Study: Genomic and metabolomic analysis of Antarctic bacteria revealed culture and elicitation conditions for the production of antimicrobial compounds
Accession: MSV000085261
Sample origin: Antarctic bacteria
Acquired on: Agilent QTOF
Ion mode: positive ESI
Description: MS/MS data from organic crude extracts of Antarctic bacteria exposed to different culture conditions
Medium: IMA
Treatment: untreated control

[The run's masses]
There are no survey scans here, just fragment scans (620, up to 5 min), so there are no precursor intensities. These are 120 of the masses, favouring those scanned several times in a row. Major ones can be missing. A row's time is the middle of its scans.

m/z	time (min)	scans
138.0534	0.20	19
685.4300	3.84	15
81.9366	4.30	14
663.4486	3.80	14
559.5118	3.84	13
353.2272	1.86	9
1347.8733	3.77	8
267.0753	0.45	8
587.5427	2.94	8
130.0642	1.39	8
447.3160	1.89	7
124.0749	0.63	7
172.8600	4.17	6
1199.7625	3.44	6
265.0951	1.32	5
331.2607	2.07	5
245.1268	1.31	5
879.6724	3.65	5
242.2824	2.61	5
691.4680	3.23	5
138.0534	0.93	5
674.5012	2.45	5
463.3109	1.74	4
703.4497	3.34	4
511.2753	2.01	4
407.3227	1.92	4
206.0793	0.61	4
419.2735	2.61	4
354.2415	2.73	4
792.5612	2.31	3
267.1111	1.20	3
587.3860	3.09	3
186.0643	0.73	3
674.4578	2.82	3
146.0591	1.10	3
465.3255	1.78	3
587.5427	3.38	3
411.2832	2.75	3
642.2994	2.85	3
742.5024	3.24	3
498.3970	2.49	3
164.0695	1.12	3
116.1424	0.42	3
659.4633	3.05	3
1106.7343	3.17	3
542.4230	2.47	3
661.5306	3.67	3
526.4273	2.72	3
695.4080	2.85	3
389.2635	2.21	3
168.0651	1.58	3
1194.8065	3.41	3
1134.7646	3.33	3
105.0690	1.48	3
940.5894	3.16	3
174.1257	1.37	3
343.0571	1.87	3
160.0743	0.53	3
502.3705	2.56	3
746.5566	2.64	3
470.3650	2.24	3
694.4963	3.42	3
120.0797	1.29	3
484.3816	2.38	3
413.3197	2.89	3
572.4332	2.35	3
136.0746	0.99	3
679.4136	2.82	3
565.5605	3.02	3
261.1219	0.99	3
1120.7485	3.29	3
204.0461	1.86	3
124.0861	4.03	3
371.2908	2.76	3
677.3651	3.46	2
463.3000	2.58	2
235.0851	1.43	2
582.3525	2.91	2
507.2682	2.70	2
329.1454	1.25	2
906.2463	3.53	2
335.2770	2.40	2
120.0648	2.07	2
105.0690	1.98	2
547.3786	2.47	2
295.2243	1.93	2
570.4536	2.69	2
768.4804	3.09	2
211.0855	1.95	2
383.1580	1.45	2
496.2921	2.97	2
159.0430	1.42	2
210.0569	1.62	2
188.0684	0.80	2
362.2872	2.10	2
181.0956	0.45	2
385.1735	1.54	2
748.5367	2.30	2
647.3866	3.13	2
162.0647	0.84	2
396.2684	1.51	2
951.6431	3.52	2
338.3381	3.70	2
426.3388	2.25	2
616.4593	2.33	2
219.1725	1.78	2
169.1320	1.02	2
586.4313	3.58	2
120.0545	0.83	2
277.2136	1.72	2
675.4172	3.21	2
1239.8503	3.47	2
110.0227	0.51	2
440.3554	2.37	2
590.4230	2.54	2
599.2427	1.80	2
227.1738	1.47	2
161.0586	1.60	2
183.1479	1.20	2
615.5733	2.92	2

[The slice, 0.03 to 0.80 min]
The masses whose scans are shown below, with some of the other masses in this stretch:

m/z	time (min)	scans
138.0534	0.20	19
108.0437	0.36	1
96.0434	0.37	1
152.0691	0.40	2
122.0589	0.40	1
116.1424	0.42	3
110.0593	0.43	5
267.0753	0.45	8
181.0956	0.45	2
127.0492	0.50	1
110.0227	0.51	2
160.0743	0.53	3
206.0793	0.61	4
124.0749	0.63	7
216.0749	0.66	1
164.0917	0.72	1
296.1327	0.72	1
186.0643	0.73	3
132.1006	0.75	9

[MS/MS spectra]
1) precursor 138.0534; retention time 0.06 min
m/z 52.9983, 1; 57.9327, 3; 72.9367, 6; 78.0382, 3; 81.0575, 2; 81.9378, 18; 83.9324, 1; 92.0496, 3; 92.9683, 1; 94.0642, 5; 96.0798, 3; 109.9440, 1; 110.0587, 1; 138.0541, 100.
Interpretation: The ion is C7H8NO2+. This scan alone may not settle the call.

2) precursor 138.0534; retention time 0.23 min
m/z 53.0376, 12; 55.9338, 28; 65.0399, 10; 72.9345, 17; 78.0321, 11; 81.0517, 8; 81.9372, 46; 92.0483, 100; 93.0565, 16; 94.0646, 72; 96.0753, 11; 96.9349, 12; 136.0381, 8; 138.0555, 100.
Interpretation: The ion is C7H8NO2+. (p = 1.00). Class: Pyridines and derivatives.
Assigned peaks: 138.0555 = C7H8NO2+ (precursor); 94.0646 = C6H8N+ loss of CO2; 92.0483 = C6H6N+ loss of CH2O2; 78.0321 = C5H4N+ loss of C2H4O2; 65.0399 = C5H5+ loss of C2H3NO2; 53.0376 = C4H5+ loss of C3H3NO2

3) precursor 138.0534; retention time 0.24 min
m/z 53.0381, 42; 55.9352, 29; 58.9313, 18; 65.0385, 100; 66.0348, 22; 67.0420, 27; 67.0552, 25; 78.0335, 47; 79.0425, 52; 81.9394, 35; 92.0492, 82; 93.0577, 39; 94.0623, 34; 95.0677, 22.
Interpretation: The ion is C7H8NO2+. (p = 1.00). Class: Pyridines and derivatives.
Assigned peaks: 92.0492 = C6H6N+ loss of CH2O2; 78.0335 = C5H4N+ loss of C2H4O2; 67.0552 = C5H7+ loss of C2HNO2; 66.0348 = C4H4N+ loss of C3H4O2; 65.0385 = C5H5+ loss of C2H3NO2; 53.0381 = C4H5+ loss of C3H3NO2

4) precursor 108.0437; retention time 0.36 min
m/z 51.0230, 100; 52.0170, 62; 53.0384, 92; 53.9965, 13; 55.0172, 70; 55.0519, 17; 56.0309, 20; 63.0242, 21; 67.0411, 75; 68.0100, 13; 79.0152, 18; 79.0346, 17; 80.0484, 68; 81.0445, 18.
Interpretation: The ion is C6H6NO+. (p = 1.00).
Assigned peaks: 80.0484 = C5H6N+ loss of CO; 63.0242 = C5H3+ loss of CH3NO; 55.0172 = C3H3O+ loss of C3H3N; 53.9965 = C2NO+ loss of C4H6; 53.0384 = C4H5+ loss of C2HNO; 52.0170 = C3H2N+ loss of C3H4O; 51.0230 = C4H3+ loss of C2H3NO

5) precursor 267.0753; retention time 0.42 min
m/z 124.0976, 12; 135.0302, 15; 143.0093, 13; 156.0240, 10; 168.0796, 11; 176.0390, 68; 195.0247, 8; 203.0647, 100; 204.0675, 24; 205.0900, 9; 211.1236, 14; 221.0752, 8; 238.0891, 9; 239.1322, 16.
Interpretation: Ion formula probably C10H16N2NaO3S+. This scan alone may not settle the call.

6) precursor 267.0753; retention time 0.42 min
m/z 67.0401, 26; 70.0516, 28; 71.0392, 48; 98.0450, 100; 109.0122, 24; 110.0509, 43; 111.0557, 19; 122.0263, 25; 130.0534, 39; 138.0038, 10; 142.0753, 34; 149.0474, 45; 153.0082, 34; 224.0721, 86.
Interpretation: Ion formula probably C10H16N2NaO3S+. This scan alone may not settle the call. (p = 0.69).
Assigned peaks: 224.0721 = C9H15NNaO2S+ loss of HNCO; 153.0082 = C4H6N2NaOS+ loss of C6H10O2; 122.0263 = C3H8NO2S+ loss of C7H8NNaO
Chance of each structure for C10H16N2O3S [M+Na]+: Cyclo(L-Pro-OMet), C[S+]([O-])CCC1NC(=O)C2CCCN2C1=O (0.26); other (0.74)

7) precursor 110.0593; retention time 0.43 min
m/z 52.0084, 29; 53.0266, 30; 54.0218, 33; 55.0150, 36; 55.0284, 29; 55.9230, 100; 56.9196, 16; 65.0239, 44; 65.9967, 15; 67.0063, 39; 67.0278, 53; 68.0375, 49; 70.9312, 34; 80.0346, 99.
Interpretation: The ion is C6H8NO+. This scan alone may not settle the call. Much of the strong signal is not assigned to this ion.

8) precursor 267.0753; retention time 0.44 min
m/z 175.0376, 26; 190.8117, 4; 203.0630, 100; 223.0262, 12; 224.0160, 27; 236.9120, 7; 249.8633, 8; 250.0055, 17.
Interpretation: Ion formula probably C10H16N2NaO3S+. This scan alone may not settle the call.

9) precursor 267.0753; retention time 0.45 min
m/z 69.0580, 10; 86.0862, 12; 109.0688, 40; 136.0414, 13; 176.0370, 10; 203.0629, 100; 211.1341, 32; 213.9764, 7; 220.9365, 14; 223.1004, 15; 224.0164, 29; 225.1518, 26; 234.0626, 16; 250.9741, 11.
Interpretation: Ion formula probably C10H16N2NaO3S+. This scan alone may not settle the call. Much of the strong signal is not assigned to this ion.

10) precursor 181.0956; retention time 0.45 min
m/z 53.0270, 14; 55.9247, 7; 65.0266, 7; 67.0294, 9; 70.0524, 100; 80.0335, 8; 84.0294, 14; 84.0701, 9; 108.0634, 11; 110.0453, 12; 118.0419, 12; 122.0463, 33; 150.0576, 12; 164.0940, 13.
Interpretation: Ion formula probably C9H13N2O2+. This scan alone may not settle the call. (p = 0.71).
Assigned peaks: 67.0294 = C3H3N2+ loss of C6H10O2

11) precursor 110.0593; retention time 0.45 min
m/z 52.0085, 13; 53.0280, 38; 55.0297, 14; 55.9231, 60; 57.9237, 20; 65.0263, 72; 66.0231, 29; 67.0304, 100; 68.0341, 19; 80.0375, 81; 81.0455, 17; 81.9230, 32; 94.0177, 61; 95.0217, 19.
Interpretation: The ion is C6H8NO+. This scan alone may not settle the call. Much of the strong signal is not assigned to this ion.

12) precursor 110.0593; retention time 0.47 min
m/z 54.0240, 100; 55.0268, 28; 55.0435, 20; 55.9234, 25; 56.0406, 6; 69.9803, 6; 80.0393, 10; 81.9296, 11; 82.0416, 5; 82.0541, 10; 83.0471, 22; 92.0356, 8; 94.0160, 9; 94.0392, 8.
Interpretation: The ion is C6H8NO+. This scan alone may not settle the call. Much of the strong signal is not assigned to this ion.

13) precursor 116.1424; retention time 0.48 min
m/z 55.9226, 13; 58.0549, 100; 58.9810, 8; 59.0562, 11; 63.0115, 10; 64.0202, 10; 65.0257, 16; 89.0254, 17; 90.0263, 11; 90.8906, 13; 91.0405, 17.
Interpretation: Ion formula probably C7H18N+. This scan alone may not settle the call. Much of the strong signal is not assigned to this ion.

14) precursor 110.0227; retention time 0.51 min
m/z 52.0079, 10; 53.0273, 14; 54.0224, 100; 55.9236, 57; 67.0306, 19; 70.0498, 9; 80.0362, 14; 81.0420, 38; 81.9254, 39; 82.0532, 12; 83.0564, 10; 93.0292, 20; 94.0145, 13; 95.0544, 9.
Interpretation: Ion formula probably C5H4NO2+. This ion alone may not settle the call. Much of the strong signal is not assigned to this ion.

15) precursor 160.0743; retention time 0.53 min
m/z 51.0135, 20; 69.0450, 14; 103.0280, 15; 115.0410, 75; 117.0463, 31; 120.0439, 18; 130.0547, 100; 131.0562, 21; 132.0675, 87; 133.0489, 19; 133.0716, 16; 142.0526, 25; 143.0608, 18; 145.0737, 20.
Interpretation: Ion formula probably C10H10NO+. This scan alone may not settle the call. Much of the strong signal is not assigned to this ion.

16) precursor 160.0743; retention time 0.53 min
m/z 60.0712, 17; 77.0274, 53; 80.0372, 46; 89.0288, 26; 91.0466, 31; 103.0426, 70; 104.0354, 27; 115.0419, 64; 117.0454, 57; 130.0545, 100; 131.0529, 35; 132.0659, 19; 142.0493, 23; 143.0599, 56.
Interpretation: Ion formula probably C8H11NNaO+. This ion alone may not settle the call. Much of the strong signal is not assigned to this ion.

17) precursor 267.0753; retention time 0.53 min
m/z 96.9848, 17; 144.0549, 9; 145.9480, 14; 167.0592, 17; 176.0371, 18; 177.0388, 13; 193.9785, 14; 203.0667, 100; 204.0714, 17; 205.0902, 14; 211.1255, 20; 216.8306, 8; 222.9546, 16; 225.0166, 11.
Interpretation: Ion formula probably C10H16N2NaO3S+. This scan alone may not settle the call. (p = 0.69).
Assigned peaks: 203.0667 = C10H12NaO3+ loss of H4N2S; 176.0371 = C6H10NO3S+ loss of C4H6NNa; 167.0592 = C6H12N2NaS+ loss of C4H4O3; 96.9848 = C3HN2S+ loss of C7H15NaO3
Chance of each structure for C10H16N2O3S [M+Na]+: Cyclo(L-Pro-OMet), C[S+]([O-])CCC1NC(=O)C2CCCN2C1=O (0.26); other (0.74)

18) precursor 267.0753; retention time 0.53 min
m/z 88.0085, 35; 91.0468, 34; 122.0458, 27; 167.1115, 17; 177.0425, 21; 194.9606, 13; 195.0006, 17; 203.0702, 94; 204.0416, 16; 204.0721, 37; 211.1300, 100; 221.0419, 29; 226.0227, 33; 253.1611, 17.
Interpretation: Ion formula probably C10H16N2NaO3S+. This scan alone may not settle the call. Much of the strong signal is not assigned to this ion.

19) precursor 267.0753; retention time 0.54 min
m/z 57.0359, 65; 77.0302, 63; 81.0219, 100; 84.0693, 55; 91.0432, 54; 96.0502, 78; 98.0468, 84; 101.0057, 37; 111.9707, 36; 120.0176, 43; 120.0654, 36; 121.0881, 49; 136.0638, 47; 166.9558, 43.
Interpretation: Ion formula probably C10H16N2NaO3S+. This scan alone may not settle the call. (p = 0.69).
Assigned peaks: 120.0654 = C4H10NO3+ loss of C6H6NNaS; 101.0057 = C4H5OS+ loss of C6H11N2NaO2
Chance of each structure for C10H16N2O3S [M+Na]+: Cyclo(L-Pro-OMet), C[S+]([O-])CCC1NC(=O)C2CCCN2C1=O (0.26); other (0.74)

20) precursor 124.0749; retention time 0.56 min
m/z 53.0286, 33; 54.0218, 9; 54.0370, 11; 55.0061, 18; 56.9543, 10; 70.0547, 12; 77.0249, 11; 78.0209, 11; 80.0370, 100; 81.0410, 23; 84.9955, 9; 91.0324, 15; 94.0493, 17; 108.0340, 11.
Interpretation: Ion formula probably C7H10NO+. This scan alone may not settle the call. Much of the strong signal is not assigned to this ion.

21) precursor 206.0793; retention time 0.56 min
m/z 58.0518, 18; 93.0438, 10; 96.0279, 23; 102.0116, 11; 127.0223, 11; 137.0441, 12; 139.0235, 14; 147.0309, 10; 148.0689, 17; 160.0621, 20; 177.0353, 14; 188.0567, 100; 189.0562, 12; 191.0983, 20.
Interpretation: Ion formula probably C11H12NO3+. This scan alone may not settle the call.

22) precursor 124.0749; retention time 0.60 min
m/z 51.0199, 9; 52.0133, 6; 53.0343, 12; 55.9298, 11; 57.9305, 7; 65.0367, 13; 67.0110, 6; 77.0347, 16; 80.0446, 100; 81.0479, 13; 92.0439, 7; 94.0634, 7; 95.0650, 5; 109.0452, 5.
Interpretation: The ion is C7H10NO+. Much of the strong signal is not assigned to this ion.

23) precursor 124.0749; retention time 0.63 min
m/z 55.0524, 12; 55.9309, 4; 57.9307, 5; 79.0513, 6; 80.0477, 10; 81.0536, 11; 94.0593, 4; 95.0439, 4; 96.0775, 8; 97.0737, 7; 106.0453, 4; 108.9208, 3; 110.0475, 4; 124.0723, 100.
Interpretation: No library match. No confident formula.

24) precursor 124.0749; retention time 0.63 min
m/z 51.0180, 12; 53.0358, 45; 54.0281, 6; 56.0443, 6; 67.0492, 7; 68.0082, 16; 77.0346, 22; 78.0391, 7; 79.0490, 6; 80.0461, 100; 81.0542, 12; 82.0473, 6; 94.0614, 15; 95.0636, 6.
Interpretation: The ion is C7H10NO+. This scan alone may not settle the call. Much of the strong signal is not assigned to this ion.

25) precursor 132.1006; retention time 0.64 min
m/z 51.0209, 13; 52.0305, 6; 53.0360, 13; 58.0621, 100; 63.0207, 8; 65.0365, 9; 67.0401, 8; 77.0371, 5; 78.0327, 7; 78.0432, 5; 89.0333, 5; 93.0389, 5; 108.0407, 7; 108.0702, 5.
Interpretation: Ion formula probably C6H14NO2+. Much of the strong signal is not assigned to this ion.

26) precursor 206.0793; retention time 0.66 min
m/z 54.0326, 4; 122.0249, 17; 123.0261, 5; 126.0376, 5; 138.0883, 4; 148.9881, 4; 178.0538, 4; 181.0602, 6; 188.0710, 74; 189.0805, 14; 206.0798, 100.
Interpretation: Likely formula C11H11NO3 ([M+H]+, ion C11H12NO3+). This scan alone may not settle the call. (p = 0.74).
Assigned peaks: 206.0798 = C11H12NO3+ (precursor); 188.0710 = C11H10NO2+ loss of H2O; 122.0249 = C6H4NO2+ loss of C5H8O; 54.0326 = C3H4N+ loss of C8H8O3

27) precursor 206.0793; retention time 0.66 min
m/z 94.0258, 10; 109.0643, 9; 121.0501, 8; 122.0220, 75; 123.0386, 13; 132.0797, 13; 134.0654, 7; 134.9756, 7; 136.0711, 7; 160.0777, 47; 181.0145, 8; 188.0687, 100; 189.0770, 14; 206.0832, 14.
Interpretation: Likely formula C11H11NO3 ([M+H]+, ion C11H12NO3+). (p = 0.84).
Assigned peaks: 188.0687 = C11H10NO2+ loss of H2O; 132.0797 = C9H10N+ loss of C2H2O3; 122.0220 = C6H4NO2+ loss of C5H8O; 109.0643 = C7H9O+ loss of C4H3NO2
Chance of each structure for C11H11NO3 [M+H]+: C#CCCC(=O)Nc1c(O)cccc1O (in silico) (0.14); 3-[(4-hydroxyanilino)methylidene]oxolan-2-one, O=C1OCCC1=CNc1ccc(O)cc1 (0.05); other (0.81)

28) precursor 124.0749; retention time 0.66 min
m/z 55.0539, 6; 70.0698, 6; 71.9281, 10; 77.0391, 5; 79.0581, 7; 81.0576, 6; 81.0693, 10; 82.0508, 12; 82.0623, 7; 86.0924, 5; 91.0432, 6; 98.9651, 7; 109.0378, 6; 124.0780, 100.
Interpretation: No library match. No confident formula. Precursor loses HNCO to 81.0693. Fragments with one fitting formula: 77.0391 C6H5+, 55.0539 C4H7+.

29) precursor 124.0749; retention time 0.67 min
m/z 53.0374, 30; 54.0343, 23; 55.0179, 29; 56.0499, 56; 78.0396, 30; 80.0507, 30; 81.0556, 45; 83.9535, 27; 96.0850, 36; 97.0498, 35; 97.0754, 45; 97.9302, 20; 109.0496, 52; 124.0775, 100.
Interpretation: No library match. No confident formula. Fragments with one fitting formula: 80.0507 C5H6N+, 56.0499 C3H6N+, 55.0179 C3H3O+, 54.0343 C3H4N+.

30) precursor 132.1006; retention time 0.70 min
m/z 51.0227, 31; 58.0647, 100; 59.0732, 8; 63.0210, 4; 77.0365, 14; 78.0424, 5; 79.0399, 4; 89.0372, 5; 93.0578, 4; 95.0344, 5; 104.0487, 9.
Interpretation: The ion is C6H14NO2+. This scan alone may not settle the call. (p = 0.97).
Assigned peaks: 58.0647 = C3H8N+ loss of C3H6O2; 51.0227 = C4H3+

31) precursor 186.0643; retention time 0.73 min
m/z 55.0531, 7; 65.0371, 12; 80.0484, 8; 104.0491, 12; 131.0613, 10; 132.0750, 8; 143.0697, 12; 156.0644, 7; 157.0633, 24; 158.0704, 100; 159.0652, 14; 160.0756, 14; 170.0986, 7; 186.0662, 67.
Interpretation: Ion formula probably C10H8N3O+. (p = 0.61).
Assigned peaks: 186.0662 = C10H8N3O+ (precursor); 158.0704 = C9H8N3+ loss of CO; 131.0613 = C8H7N2+ loss of C2HNO; 104.0491 = C7H6N+ loss of C3H2N2O; 65.0371 = C5H5+ loss of C5H3N3O

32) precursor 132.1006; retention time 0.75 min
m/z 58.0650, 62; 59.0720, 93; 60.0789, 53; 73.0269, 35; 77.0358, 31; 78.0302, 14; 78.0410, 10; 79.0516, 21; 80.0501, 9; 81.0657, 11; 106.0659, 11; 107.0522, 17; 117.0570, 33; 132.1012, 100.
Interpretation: The ion is C6H14NO2+. (p = 1.00).
Assigned peaks: 132.1012 = C6H14NO2+ (precursor); 80.0501 = C5H6N+; 73.0269 = C3H5O2+ loss of C3H9N; 60.0789 = C3H10N+ loss of C3H4O2; 58.0650 = C3H8N+ loss of C3H6O2
Chance of each structure: (2-hydroxy-3-oxopropyl)-trimethylazanium, C[N+](C)(C)CC(O)C=O as [M]+ (0.18); Beta-alanine betaine, C[N+](C)(C)CCC(=O)[O-] as [M+H]+ (0.14); other (0.68)

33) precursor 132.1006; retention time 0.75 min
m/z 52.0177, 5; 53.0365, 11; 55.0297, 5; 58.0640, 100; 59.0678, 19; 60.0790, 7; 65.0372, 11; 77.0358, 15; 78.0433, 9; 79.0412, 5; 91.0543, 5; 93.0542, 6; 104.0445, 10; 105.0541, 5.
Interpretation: The ion is C6H14NO2+. This scan alone may not settle the call. (p = 0.97).
Assigned peaks: 65.0372 = C5H5+; 60.0790 = C3H10N+ loss of C3H4O2; 58.0640 = C3H8N+ loss of C3H6O2; 52.0177 = C3H2N+

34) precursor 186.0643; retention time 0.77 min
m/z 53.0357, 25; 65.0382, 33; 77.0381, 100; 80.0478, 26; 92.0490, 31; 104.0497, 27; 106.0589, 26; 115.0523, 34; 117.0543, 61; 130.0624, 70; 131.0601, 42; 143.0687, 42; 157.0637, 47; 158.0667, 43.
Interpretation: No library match. No confident formula. Fragments with one fitting formula: 117.0543 C5H9O3+, 104.0497 C7H6N+.

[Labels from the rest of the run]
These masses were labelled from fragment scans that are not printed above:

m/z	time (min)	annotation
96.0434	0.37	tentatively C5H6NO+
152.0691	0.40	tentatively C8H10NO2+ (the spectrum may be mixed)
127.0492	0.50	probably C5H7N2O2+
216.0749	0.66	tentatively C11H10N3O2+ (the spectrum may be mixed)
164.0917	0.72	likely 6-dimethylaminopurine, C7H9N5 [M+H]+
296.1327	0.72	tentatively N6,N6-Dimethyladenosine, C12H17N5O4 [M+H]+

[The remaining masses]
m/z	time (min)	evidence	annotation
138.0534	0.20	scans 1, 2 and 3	probably C7H8NO2+
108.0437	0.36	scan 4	C6H6NO+
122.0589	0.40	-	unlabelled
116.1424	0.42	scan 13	tentatively C7H18N+ (the spectrum may be mixed)
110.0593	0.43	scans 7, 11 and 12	probably C6H8NO+ (the spectrum may be mixed)
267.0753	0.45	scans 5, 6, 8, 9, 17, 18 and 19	tentatively C10H16N2NaO3S+
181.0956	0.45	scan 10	tentatively C9H13N2O2+
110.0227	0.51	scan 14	tentatively C5H4NO2+ (the spectrum may be mixed)
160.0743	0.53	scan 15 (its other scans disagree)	tentatively C10H10NO+ (the spectrum may be mixed)
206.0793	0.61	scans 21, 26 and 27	probably C11H11NO3 [M+H]+
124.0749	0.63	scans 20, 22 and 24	tentatively C7H10NO+ (the spectrum may be mixed)
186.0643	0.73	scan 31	tentatively C10H8N3O+
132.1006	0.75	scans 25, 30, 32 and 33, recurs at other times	tentatively C6H14NO2+ (the spectrum may be mixed) (perhaps background, or a peak's tail)